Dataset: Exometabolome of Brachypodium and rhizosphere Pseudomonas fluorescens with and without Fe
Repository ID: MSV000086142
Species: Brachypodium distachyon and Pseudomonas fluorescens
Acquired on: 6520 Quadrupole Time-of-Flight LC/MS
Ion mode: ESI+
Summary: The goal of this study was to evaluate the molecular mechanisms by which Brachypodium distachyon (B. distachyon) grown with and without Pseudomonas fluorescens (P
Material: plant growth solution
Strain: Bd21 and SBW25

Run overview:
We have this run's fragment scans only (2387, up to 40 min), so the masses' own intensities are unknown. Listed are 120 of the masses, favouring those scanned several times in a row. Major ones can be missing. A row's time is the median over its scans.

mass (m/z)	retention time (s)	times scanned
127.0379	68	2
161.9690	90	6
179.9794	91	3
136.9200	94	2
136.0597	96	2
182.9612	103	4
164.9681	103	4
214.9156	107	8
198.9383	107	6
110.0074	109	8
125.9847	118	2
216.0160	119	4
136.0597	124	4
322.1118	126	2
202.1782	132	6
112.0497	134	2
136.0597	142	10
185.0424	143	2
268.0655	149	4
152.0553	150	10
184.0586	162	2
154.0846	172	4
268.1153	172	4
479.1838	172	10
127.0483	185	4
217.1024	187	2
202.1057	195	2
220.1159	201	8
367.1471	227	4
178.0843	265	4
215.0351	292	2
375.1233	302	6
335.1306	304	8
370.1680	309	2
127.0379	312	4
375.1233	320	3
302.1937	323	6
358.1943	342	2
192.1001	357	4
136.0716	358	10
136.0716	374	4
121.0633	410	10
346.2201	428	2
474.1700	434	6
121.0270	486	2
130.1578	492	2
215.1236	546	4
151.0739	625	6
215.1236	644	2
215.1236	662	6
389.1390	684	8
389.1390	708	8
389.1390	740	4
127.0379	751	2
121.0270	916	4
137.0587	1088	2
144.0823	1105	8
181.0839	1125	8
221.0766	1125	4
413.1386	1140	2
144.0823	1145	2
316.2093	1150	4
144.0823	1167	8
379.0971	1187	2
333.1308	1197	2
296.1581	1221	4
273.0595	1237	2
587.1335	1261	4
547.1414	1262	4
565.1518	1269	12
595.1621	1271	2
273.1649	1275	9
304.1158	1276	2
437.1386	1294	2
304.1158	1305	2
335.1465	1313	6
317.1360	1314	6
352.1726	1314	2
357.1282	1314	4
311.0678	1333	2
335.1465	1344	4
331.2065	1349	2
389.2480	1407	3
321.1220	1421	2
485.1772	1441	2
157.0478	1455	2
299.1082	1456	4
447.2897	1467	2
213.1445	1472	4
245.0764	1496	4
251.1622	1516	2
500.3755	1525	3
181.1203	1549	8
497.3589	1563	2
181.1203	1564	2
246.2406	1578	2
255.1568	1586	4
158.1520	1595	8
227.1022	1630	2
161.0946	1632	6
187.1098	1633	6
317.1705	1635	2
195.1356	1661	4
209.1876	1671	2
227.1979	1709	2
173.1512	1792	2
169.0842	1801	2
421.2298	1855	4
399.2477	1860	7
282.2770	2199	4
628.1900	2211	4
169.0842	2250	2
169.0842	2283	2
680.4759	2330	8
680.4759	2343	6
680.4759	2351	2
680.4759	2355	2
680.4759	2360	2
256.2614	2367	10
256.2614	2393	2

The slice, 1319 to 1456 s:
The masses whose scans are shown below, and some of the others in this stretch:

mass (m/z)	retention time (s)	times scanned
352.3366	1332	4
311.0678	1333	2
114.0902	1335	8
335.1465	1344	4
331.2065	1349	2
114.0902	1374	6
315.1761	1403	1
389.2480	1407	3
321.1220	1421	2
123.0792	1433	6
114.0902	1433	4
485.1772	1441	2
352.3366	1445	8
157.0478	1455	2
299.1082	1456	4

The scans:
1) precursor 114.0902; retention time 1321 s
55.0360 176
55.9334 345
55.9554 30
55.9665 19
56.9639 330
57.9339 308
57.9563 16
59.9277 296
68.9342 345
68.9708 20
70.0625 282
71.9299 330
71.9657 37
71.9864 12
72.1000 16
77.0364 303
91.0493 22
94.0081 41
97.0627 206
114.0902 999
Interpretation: Best ion formula, uncertain: C6H12NO+. Much of the strong signal is not assigned to this ion.

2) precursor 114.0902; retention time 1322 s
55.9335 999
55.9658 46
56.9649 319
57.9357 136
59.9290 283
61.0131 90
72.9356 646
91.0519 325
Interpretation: Likely inorganic or metal-containing ion. (p = 0.80)

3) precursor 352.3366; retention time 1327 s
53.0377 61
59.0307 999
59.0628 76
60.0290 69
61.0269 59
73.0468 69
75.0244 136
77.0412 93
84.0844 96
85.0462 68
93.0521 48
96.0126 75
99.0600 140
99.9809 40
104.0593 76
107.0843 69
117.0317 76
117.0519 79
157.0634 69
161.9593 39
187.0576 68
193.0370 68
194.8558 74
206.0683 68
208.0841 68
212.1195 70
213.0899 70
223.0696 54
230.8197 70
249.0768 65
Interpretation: Low-mass fragments fit 107.0843 C8H11+, 61.0269 C2H5O2+, 53.0377 C4H5+. No formula scored well. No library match.

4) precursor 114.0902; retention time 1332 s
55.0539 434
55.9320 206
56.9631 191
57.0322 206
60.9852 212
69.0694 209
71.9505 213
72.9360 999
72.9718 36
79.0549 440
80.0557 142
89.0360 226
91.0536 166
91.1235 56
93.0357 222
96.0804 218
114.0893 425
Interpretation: The ion is C6H12NO+. This scan alone may not settle the call. Much of the strong signal is not assigned to this ion.

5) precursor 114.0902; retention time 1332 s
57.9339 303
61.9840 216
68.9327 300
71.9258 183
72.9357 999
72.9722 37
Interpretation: The ion is C6H12NO+. Much of the strong signal is not assigned to this ion.

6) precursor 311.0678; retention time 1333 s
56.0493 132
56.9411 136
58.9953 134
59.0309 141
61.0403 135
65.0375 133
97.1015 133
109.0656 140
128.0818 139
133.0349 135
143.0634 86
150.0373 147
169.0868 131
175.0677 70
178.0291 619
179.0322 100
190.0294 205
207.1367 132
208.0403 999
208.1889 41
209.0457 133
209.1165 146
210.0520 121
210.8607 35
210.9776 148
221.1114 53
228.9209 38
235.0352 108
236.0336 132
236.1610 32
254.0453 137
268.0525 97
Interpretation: Low-mass fragments fit 65.0375 C5H5+, 56.0493 C3H6N+. No formula scored well. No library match.

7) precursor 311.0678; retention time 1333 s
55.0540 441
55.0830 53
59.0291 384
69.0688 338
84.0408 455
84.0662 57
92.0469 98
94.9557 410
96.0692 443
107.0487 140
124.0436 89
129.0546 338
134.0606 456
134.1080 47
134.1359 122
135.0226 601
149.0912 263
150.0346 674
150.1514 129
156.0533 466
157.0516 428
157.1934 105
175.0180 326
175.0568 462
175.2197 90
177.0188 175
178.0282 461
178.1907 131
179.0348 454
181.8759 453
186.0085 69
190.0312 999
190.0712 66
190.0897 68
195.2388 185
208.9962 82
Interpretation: Low-mass fragments fit 107.0487 C7H7O+, 69.0688 C5H9+, 55.0540 C4H7+. No formula scored well. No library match.

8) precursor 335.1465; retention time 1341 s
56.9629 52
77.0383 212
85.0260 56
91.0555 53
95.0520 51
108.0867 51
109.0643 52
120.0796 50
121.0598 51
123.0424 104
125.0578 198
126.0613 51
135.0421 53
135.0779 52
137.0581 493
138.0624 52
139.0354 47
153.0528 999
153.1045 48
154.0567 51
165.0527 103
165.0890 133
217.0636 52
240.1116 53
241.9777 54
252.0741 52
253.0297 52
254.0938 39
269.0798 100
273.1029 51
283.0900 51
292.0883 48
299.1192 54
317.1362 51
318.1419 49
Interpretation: Ion C18H23O6+, likely [M+H]+ of C18H22O6; structure open. (p = 0.93).
Peak formulas, by exact mass:
- 317.1362: C18H21O5+ (loss of H2O)
- 269.0798: C16H13O4+
- 217.0636: C16H9O+
- 165.0890: C10H13O2+ (loss of C8H10O4)
- 165.0527: C9H9O3+ (loss of C9H14O3)
- 153.0528: C8H9O3+ (loss of C10H14O3)
- 137.0581: C8H9O2+ (loss of C10H14O4)
- 135.0421: C8H7O2+
- 125.0578: C7H9O2+
- 123.0424: C7H7O2+
- 109.0643: C7H9O+
- 77.0383: C6H5+

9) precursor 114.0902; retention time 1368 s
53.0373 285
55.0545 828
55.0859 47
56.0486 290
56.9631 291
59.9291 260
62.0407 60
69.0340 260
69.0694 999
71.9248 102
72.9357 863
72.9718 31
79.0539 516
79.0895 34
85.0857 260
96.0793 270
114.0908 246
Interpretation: The ion is C6H12NO+. (p = 0.99).
Peak formulas, by exact mass:
- 114.0908: C6H12NO+ precursor
- 96.0793: C6H10N+ (loss of H2O)
- 79.0539: C6H7+ (loss of H2O + NH3)
- 69.0694: C5H9+ (loss of CH3NO)
- 56.0486: C3H6N+ (loss of C3H6O)
- 55.0545: C4H7+ (loss of C2H5NO)
- 53.0373: C4H5+ (loss of C2H7NO)

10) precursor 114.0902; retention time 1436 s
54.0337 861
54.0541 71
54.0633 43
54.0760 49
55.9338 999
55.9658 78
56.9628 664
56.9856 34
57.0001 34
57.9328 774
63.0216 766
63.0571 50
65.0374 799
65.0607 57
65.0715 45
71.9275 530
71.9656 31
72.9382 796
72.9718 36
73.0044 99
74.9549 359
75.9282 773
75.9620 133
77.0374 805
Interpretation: Ion C6H12NO+, likely [M+H]+ of C6H11NO; structure open. Much of the strong signal is not assigned to this ion.

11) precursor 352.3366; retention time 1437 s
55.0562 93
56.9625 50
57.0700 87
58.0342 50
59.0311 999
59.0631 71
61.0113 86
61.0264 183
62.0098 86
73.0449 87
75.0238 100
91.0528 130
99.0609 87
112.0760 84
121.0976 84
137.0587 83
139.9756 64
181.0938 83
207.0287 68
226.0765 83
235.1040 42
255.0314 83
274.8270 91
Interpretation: Low-mass fragments fit 91.0528 C7H7+, 57.0700 C4H9+. No formula scored well. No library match.

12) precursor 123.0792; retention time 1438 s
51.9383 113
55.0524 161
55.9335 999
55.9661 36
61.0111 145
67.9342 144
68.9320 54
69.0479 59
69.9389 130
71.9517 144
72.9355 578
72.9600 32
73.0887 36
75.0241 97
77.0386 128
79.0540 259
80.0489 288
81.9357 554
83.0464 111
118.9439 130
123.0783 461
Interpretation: Best ion formula, uncertain: C8H11O+. Much of the strong signal is not assigned to this ion.

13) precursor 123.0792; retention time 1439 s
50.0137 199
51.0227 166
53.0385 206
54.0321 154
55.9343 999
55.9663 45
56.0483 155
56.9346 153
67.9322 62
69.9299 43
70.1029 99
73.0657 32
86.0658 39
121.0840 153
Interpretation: Ion C8H11O+, likely [M+H]+ of C8H10O; structure open. Much of the strong signal is not assigned to this ion.

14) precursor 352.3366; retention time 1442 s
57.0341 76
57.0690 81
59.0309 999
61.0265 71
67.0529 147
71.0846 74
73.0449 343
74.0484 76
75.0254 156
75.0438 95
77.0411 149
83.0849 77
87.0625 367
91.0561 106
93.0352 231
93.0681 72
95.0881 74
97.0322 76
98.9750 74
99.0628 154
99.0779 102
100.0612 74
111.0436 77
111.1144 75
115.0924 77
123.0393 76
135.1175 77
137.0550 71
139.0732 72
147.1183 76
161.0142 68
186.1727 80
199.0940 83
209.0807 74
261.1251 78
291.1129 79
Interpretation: Low-mass fragments fit 111.0436 C6H7O2+, 83.0849 C6H11+, 75.0438 C3H7O2+, 71.0846 C5H11+, 67.0529 C5H7+, 57.0690 C4H9+. No formula scored well. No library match.

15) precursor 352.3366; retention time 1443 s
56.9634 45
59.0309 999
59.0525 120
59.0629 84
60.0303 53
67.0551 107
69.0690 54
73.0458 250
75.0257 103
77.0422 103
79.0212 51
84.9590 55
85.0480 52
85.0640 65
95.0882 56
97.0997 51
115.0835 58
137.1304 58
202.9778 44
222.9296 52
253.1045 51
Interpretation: Low-mass fragments fit 97.0997 C7H13+, 69.0690 C5H9+. No formula scored well. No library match.

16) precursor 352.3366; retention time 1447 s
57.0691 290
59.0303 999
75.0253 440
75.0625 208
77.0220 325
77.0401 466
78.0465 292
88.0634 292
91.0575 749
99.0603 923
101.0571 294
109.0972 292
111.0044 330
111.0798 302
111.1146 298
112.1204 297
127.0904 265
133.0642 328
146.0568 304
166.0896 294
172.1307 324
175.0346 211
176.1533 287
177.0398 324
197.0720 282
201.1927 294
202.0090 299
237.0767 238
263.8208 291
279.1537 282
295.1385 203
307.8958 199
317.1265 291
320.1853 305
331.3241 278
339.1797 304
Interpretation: Low-mass fragments fit 111.0798 C7H11O+, 77.0220 C2H5O3+, 57.0691 C4H9+. No formula scored well. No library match.

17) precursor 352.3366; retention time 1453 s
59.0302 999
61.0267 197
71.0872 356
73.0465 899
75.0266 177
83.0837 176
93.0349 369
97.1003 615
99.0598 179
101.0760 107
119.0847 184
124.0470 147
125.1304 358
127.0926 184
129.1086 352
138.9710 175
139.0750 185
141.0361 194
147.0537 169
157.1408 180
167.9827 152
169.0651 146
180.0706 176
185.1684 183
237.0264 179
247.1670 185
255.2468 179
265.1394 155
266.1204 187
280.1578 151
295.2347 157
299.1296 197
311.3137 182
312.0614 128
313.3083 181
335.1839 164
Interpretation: Low-mass fragments fit 139.0750 C8H11O2+, 125.1304 C9H17+, 119.0847 C9H11+, 97.1003 C7H13+. No formula scored well. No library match.

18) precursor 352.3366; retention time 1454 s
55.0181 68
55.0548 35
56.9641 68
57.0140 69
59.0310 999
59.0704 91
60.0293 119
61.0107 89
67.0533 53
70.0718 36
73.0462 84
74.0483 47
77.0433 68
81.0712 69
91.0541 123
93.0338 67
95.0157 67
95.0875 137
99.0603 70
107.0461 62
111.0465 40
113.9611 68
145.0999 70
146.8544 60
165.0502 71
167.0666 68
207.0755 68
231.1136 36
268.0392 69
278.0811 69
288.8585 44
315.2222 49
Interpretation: Low-mass fragments fit 145.0999 C11H13+, 91.0541 C7H7+, 67.0533 C5H7+, 55.0181 C3H3O+. No formula scored well. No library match.

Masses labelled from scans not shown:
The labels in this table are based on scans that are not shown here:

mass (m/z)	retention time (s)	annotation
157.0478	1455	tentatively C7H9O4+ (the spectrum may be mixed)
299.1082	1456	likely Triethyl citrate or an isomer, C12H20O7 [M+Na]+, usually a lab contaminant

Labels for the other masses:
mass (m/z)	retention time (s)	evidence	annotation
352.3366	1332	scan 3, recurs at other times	unlabelled (perhaps background, or a peak's tail)
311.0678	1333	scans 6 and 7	unlabelled
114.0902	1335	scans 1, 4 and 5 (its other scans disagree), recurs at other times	tentatively C6H12NO+ (the spectrum may be mixed) (perhaps background, or a peak's tail)
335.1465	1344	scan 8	probably C18H22O6 [M+H]+
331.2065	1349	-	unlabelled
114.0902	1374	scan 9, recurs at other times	C6H12NO+ (perhaps background, or a peak's tail)
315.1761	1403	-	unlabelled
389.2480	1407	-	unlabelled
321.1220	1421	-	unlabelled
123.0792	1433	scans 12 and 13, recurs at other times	probably C8H10O [M+H]+ (the spectrum may be mixed) (perhaps background, or a peak's tail)
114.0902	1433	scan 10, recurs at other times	probably C6H11NO [M+H]+ (the spectrum may be mixed) (perhaps background, or a peak's tail)
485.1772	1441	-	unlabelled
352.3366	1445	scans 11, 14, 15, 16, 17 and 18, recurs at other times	unlabelled (perhaps background, or a peak's tail)